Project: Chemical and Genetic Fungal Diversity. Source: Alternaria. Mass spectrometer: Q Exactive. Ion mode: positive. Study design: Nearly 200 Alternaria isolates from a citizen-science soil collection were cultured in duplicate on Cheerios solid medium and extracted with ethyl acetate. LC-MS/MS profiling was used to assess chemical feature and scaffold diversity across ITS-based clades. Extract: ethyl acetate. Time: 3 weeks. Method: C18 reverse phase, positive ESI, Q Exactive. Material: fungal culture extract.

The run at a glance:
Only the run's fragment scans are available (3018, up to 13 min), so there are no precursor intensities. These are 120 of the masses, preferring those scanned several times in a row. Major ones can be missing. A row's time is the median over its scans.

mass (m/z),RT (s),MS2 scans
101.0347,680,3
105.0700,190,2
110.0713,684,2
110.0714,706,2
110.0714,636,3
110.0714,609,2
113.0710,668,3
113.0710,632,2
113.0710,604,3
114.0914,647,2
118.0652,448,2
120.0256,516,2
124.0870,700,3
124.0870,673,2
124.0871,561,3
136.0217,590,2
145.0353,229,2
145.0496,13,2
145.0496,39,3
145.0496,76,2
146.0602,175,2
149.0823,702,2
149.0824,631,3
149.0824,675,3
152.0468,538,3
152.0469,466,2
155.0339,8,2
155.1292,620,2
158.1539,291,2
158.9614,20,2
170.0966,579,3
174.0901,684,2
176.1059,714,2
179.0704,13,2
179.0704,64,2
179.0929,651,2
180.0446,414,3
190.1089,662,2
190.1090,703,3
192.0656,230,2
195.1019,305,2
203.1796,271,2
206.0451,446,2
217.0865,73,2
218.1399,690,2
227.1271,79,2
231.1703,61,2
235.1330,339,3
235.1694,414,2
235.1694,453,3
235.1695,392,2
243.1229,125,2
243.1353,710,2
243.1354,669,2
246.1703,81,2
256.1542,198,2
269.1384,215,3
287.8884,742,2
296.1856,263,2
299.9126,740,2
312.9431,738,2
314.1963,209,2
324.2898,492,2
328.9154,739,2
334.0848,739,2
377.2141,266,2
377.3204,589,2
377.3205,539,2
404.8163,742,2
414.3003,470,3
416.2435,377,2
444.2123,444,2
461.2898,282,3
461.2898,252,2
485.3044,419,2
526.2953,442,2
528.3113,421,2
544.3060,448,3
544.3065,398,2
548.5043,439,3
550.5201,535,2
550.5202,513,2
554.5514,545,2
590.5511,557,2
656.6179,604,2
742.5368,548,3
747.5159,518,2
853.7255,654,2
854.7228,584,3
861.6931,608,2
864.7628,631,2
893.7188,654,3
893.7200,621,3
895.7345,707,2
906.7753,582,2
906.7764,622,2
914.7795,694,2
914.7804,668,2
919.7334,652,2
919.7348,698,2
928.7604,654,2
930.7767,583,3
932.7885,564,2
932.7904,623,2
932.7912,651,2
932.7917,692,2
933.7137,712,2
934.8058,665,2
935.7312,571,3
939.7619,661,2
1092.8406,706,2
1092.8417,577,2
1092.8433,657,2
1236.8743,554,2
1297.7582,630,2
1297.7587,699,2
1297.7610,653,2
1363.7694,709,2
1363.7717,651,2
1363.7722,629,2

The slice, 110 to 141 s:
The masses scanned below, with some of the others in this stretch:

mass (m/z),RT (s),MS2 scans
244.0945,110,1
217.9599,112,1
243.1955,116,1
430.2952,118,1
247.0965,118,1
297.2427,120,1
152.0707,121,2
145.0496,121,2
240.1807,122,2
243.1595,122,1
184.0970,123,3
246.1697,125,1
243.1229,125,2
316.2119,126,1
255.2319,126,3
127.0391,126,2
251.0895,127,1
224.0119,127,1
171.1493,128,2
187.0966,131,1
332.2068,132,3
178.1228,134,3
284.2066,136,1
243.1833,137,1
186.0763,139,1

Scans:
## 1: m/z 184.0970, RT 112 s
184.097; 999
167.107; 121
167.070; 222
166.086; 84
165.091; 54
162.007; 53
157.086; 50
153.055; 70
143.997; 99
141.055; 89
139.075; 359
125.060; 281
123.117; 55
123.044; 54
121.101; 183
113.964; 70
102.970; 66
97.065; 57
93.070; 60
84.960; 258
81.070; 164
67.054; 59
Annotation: Likely formula C9H13NO3 ([M+H]+, ion C9H14NO3+). Estimated probability 0.90.
Peak formulas, by exact mass: 67.054 C5H7+; 81.070 C6H9+; 93.070 C7H9+ (loss of C2H5NO3); 97.065 C6H9O+ (loss of C3H5NO2); 123.044 C7H7O2+ (loss of C2H7NO); 125.060 C7H9O2+ (loss of C2H5NO); 139.075 C8H11O2+ (loss of CH3NO); 141.055 C7H9O3+ (loss of C2H5N); 153.055 C8H9O3+ (loss of CH5N); 157.086 C8H13O3+ (loss of HCN); 166.086 C9H12NO2+ (loss of H2O); 167.070 C9H11O3+ (loss of NH3); 184.097 precursor
Possible structures for C9H13NO3 [M+H]+ (probability): 3-Aipta, CC(=O)C1=C(O)C(C(C)C)NC1=O (0.19); none of these (0.81)

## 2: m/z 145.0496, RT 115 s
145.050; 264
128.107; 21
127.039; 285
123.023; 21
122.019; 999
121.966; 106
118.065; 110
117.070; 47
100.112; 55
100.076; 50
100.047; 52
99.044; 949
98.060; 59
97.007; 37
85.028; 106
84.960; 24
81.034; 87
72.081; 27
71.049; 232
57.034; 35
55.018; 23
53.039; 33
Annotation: The ion is C6H9O4+. Estimated probability 0.99.
Peak formulas, by exact mass: 71.049 C4H7O+ (loss of C2H2O3); 81.034 C5H5O+ (loss of CH2O2 + H2O); 85.028 C4H5O2+ (loss of C2H4O2); 99.044 C5H7O2+ (loss of CH2O2); 127.039 C6H7O3+ (loss of H2O); 145.050 precursor

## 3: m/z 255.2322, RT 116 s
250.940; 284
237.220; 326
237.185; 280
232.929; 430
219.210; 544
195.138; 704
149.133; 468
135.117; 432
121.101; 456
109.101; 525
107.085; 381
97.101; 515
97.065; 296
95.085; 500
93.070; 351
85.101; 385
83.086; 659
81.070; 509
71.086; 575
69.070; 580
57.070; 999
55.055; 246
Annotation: The ion is C16H31O2+. Estimated probability 1.00. Likely class: Fatty Acyls.
Peak formulas, by exact mass: 55.055 C4H7+; 57.070 C4H9+; 69.070 C5H9+; 71.086 C5H11+; 81.070 C6H9+; 83.086 C6H11+; 85.101 C6H13+; 93.070 C7H9+; 95.085 C7H11+; 97.065 C6H9O+; 97.101 C7H13+; 107.085 C8H11+; 109.101 C8H13+; 121.101 C9H13+; 135.117 C10H15+; 219.210 C16H27+ (loss of 2 H2O)

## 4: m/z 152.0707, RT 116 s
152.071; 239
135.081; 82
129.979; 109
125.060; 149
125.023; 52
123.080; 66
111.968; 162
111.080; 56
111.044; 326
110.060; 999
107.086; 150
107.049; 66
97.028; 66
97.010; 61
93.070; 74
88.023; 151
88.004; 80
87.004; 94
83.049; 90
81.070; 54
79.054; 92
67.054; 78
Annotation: The ion is C8H10NO2+. Estimated probability 1.00.
Peak formulas, by exact mass: 67.054 C5H7+ (loss of C3H3NO2); 79.054 C6H7+ (loss of C2H3NO2); 81.070 C6H9+ (loss of C2HNO2); 83.049 C5H7O+ (loss of C3H3NO); 93.070 C7H9+ (loss of CHNO2); 97.028 C5H5O2+ (loss of C3H5N); 107.049 C7H7O+ (loss of CH3NO); 110.060 C6H8NO+ (loss of C2H2O); 111.044 C6H7O2+ (loss of C2H3N); 125.060 C7H9O2+ (loss of HCN); 152.071 precursor

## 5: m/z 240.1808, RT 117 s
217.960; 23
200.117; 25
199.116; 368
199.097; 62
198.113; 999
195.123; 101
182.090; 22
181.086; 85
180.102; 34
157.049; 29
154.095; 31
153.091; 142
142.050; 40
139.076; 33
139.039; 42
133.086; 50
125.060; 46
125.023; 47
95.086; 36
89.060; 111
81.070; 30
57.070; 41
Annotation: Best ion formula, uncertain: C10H26NO5+. A better scan would help confirm this. Some main peaks are unassigned, so the spectrum may be mixed.

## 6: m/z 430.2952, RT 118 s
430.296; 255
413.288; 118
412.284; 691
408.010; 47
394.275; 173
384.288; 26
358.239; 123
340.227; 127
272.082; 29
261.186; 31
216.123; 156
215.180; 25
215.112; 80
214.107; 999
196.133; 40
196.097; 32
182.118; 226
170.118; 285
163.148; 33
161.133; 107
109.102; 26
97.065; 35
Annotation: [M+H]+ of C26H39NO4; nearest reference CCC(C)c1c(O)c(C(=O)C2C3C(C)CC(C)CC3C=CC2C2(C)OC2C)c(O)n1C, or a close isomer.
Peak formulas, by exact mass: 97.065 C6H9O+; 109.102 C8H13+; 161.133 C12H17+; 163.148 C12H19+; 170.118 C9H16NO2+; 182.118 C10H16NO2+; 196.097 C10H14NO3+; 196.133 C11H18NO2+; 214.107 C10H16NO4+; 215.180 C16H23+; 261.186 C17H25O2+; 340.227 C22H30NO2+ (loss of C4H10O2); 394.275 C26H36NO2+ (loss of 2 H2O); 412.284 C26H38NO3+ (loss of H2O); 430.296 precursor

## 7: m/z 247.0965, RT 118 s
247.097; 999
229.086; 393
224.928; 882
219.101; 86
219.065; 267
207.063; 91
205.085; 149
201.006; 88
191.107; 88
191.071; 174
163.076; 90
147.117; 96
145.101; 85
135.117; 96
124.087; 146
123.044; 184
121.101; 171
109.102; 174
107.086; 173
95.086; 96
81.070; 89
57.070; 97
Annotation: Likely formula C14H14O4 ([M+H]+, ion C14H15O4+). Estimated probability 0.84.
Peak formulas, by exact mass: 57.070 C4H9+; 81.070 C6H9+; 95.086 C7H11+; 107.086 C8H11+; 123.044 C7H7O2+; 145.101 C11H13+; 147.117 C11H15+ (loss of C3O4); 163.076 C10H11O2+ (loss of C4H4O2); 191.071 C11H11O3+ (loss of C3H4O); 191.107 C12H15O2+ (loss of C2O2); 219.065 C12H11O4+ (loss of C2H4); 219.101 C13H15O3+ (loss of CO); 229.086 C14H13O3+ (loss of H2O); 247.097 precursor
Possible structures for C14H14O4 [M+H]+ (probability): 4-(2,4-dihydroxy-6-methylphenyl)-5-methylbenzene-1,3-diol, Cc1cc(O)cc(O)c1-c1c(C)cc(O)cc1O (0.07); 2-(2,5-dihydroxy-4-methylphenyl)-5-methylbenzene-1,4-diol, Cc1cc(O)c(-c2cc(O)c(C)cc2O)cc1O (0.04); 2-(2,6-dihydroxy-4-methylphenyl)-5-methylbenzene-1,3-diol, Cc1cc(O)c(-c2c(O)cc(C)cc2O)c(O)c1 (0.04); none of these (0.85)

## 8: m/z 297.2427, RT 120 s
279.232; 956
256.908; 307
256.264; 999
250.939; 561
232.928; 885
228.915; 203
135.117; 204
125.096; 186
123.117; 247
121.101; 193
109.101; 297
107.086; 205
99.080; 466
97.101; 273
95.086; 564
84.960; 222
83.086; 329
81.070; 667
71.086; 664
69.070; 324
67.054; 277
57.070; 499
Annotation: The ion is C18H33O3+. Estimated probability 1.00.
Peak formulas, by exact mass: 57.070 C4H9+; 67.054 C5H7+; 69.070 C5H9+; 71.086 C5H11+; 81.070 C6H9+; 83.086 C6H11+; 95.086 C7H11+; 97.101 C7H13+; 99.080 C6H11O+; 107.086 C8H11+; 109.101 C8H13+; 121.101 C9H13+; 123.117 C9H15+; 125.096 C8H13O+; 135.117 C10H15+; 279.232 C18H31O2+ (loss of H2O)

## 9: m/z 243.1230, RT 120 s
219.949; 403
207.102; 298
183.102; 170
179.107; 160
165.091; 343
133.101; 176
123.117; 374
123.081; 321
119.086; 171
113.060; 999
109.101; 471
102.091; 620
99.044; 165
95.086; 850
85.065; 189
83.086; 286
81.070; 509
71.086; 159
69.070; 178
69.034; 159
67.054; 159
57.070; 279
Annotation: The ion is C12H19O5+. This ion alone may not settle the call. Estimated probability 0.97.
Peak formulas, by exact mass: 57.070 C4H9+; 67.054 C5H7+; 69.034 C4H5O+; 69.070 C5H9+; 71.086 C5H11+; 81.070 C6H9+; 83.086 C6H11+; 85.065 C5H9O+; 95.086 C7H11+; 99.044 C5H7O2+; 109.101 C8H13+; 113.060 C6H9O2+; 119.086 C9H11+; 123.081 C8H11O+; 123.117 C9H15+; 133.101 C10H13+; 165.091 C10H13O2+ (loss of C2H6O3); 179.107 C11H15O2+ (loss of CH2O2 + H2O); 183.102 C10H15O3+ (loss of C2H4O2); 207.102 C12H15O3+ (loss of 2 H2O)

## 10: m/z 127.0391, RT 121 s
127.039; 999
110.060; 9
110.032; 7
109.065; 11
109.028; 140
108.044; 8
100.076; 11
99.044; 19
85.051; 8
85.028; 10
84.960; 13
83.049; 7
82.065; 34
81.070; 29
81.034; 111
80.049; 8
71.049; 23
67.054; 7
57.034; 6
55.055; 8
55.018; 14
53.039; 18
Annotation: The ion is C6H7O3+. Estimated probability 1.00.
Peak formulas, by exact mass: 53.039 C4H5+ (loss of C2H2O3); 55.018 C3H3O+ (loss of C3H4O2); 55.055 C4H7+ (loss of C2O3); 57.034 C3H5O+ (loss of C3H2O2); 71.049 C4H7O+ (loss of C2O2); 81.034 C5H5O+ (loss of CH2O2); 83.049 C5H7O+ (loss of CO2); 85.028 C4H5O2+ (loss of C2H2O); 99.044 C5H7O2+ (loss of CO); 109.028 C6H5O2+ (loss of H2O); 127.039 precursor

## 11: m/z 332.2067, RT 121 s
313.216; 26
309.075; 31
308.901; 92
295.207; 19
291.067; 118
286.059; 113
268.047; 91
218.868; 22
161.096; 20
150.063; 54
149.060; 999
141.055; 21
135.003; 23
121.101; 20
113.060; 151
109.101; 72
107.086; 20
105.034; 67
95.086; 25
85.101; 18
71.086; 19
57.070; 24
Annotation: Best ion formula, uncertain: C16H30NO6+. A better scan would help confirm this. Estimated probability 0.81.
Peak formulas, by exact mass: 105.034 C7H5O+; 109.101 C8H13+; 113.060 C6H9O2+; 149.060 C9H9O2+

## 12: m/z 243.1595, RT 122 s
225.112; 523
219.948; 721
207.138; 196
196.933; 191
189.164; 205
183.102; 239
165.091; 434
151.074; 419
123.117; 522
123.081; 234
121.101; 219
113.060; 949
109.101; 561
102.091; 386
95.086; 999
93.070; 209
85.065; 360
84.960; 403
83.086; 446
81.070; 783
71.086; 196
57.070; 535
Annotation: Likely formula C13H22O4 ([M+H]+, ion C13H23O4+). Estimated probability 0.81.
Peak formulas, by exact mass: 57.070 C4H9+; 71.086 C5H11+; 81.070 C6H9+; 83.086 C6H11+; 85.065 C5H9O+; 93.070 C7H9+; 95.086 C7H11+; 109.101 C8H13+; 113.060 C6H9O2+; 121.101 C9H13+; 123.081 C8H11O+; 123.117 C9H15+; 165.091 C10H13O2+; 183.102 C10H15O3+ (loss of C3H8O); 207.138 C13H19O2+ (loss of 2 H2O)

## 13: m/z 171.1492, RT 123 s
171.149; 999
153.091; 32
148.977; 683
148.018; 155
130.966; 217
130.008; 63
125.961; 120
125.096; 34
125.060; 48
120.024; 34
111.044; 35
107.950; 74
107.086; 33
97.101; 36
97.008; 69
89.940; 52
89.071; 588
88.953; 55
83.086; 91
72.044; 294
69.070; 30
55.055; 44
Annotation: Best ion formula, uncertain: C9H19N2O+.

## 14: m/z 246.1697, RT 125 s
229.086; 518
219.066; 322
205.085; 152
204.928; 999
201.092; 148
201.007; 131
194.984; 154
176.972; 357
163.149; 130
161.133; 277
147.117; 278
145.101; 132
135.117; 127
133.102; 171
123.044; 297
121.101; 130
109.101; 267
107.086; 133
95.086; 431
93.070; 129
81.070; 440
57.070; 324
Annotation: Best ion formula, uncertain: C12H24NO4+.

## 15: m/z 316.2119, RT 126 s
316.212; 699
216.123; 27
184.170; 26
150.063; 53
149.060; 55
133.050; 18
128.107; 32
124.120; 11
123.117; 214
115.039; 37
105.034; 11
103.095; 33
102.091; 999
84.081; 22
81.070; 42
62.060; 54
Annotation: Likely formula C16H29NO5 ([M+H]+, ion C16H30NO5+). Estimated probability 0.91. Likely class: Fatty Acyls.
Peak formulas, by exact mass: 62.060 C2H8NO+; 81.070 C6H9+; 102.091 C5H12NO+; 123.117 C9H15+; 149.060 C9H9O2+; 316.212 precursor
Possible structures for C16H29NO5 [M+H]+ (probability): COC(=O)CCC(=O)OCCN1C(C)(C)CC(O)CC1(C)C (0.11); CC1(C)CC(OC(=O)CCCC(=O)O)CC(C)(C)N1CCO (in silico) (0.03); COC(=O)CCC(=O)OC1CC(C)(C)N(CCO)C(C)(C)C1 (in silico) (0.03); none of these (0.83)

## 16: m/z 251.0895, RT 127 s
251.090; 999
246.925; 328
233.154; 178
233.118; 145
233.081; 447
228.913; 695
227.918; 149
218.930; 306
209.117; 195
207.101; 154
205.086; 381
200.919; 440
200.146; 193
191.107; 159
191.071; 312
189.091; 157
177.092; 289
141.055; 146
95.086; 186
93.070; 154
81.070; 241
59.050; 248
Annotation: Best ion formula, uncertain: C11H16NaO5+. A better scan would help confirm this.

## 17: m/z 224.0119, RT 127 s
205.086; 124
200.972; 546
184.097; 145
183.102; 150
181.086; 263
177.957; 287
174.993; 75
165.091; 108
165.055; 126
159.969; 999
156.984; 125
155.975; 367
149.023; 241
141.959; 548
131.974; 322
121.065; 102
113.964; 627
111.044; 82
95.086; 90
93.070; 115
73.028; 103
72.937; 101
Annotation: Probably not a sample metabolite as such: iron adduct ion, FeC7H10N3O2+. Estimated probability 0.88.

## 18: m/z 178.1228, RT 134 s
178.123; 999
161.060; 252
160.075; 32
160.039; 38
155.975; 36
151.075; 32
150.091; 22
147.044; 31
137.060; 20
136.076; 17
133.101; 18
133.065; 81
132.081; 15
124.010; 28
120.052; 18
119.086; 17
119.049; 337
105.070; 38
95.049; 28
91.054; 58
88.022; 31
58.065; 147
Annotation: The ion is C11H16NO+. Estimated probability 0.96.
Peak formulas, by exact mass: 58.065 C3H8N+; 91.054 C7H7+ (loss of C4H9NO); 95.049 C6H7O+ (loss of C5H9N); 105.070 C8H9+ (loss of C3H7NO); 119.049 C8H7O+ (loss of C3H9N); 119.086 C9H11+ (loss of C2H5NO); 132.081 C9H10N+ (loss of C2H6O); 133.065 C9H9O+ (loss of C2H7N); 133.101 C10H13+ (loss of CH3NO); 136.076 C8H10NO+ (loss of C3H6); 150.091 C9H12NO+ (loss of C2H4); 178.123 precursor
Possible structures for C11H16NO [M]+ (probability): (2-formylphenyl)methyl-trimethylazanium, C[N+](C)(C)Cc1ccccc1C=O (0.13); trimethyl(phenacyl)azanium, C[N+](C)(C)CC(=O)c1ccccc1 (0.04); (3-formylphenyl)methyl-trimethylazanium, C[N+](C)(C)Cc1cccc(C=O)c1 (0.03); none of these (0.80)

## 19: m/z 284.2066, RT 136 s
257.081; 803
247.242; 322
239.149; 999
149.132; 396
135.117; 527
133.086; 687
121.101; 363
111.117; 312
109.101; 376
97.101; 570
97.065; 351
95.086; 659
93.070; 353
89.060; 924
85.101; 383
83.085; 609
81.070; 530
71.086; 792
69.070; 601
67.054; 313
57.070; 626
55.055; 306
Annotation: Likely formula C12H26O6 ([M+NH4]+, ion C12H30NO6+). Estimated probability 0.84.
Peak formulas, by exact mass: 55.055 C4H7+; 57.070 C4H9+; 67.054 C5H7+; 69.070 C5H9+; 71.086 C5H11+; 81.070 C6H9+; 83.085 C6H11+; 85.101 C6H13+; 89.060 C4H9O2+; 93.070 C7H9+; 95.086 C7H11+; 97.065 C6H9O+; 97.101 C7H13+; 109.101 C8H13+; 111.117 C8H15+; 121.101 C9H13+; 133.086 C6H13O3+; 135.117 C10H15+; 149.132 C11H17+; 239.149 C10H23O6+ (loss of C2H7N)
Possible structures for C12H26O6 [M+NH4]+ (probability): 3,6,9,12,15-Pentaoxaheptadecan-1-ol, CCOCCOCCOCCOCCOCCO (0.10); none of these (0.90)

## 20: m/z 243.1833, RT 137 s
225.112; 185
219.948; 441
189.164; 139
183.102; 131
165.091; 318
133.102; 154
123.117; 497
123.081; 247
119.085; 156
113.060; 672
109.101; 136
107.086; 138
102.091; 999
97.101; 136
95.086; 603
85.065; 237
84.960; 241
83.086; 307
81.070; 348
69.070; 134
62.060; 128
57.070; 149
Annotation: Small ions: 133.102 C10H13+, 123.117 C9H15+, 119.085 C9H11+, 109.101 C8H13+, 107.086 C8H11+, 102.091 C5H12NO+, 97.101 C7H13+, 95.086 C7H11+, 83.086 C6H11+, 81.070 C6H9+, 69.070 C5H9+, 62.060 C2H8NO+, 57.070 C4H9+. Formula: undetermined. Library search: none.

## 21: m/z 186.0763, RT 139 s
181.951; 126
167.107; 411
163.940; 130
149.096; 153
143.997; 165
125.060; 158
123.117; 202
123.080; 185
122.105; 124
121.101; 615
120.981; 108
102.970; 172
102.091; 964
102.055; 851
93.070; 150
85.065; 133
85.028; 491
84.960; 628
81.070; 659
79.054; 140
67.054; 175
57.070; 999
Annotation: The ion is C8H12NO4+. Estimated probability 0.93.
Peak formulas, by exact mass: 57.070 C4H9+; 67.054 C5H7+; 79.054 C6H7+; 81.070 C6H9+; 85.028 C4H5O2+; 85.065 C5H9O+; 93.070 C7H9+ (loss of CH3NO4); 102.055 C4H8NO2+ (loss of C4H4O2); 102.091 C5H12NO+ (loss of C3O3); 125.060 C7H9O2+ (loss of CH3NO2)

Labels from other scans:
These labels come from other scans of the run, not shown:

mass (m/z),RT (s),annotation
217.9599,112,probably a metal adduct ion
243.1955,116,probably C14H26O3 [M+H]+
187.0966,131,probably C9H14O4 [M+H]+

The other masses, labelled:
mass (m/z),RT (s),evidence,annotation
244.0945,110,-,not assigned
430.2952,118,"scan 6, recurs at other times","tentatively CCC(C)c1c(O)c(C(=O)C2C3C(C)CC(C)CC3C=CC2C2(C)OC2C)c(O)n1C or an isomer, C26H39NO4 [M+H]+ (perhaps background, or a peak's tail)"
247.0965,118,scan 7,probably C14H14O4 [M+H]+
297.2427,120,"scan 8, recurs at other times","C18H33O3+ (perhaps background, or a peak's tail)"
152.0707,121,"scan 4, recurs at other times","C8H10NO2+ (perhaps background, or a peak's tail)"
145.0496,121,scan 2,C6H9O4+
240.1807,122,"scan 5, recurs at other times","tentatively C10H26NO5+ (the spectrum may be mixed) (perhaps background, or a peak's tail)"
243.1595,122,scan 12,probably C13H22O4 [M+H]+
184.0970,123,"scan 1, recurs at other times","probably C9H13NO3 [M+H]+ (perhaps background, or a peak's tail)"
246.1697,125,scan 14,tentatively C12H24NO4+
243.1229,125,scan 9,probably C12H19O5+
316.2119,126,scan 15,probably C16H29NO5 [M+H]+
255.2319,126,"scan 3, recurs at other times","C16H31O2+ (perhaps background, or a peak's tail)"
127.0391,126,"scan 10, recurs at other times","C6H7O3+ (perhaps background, or a peak's tail)"
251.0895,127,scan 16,tentatively C11H16NaO5+
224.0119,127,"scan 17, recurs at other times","probably an iron adduct ion (perhaps background, or a peak's tail)"
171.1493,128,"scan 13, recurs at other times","tentatively C9H19N2O+ (perhaps background, or a peak's tail)"
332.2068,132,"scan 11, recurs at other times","tentatively C16H30NO6+ (perhaps background, or a peak's tail)"
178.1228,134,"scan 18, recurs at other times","C11H16NO+ (perhaps background, or a peak's tail)"
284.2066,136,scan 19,probably C12H26O6 [M+NH4]+
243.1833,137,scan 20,not assigned
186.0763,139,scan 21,C8H12NO4+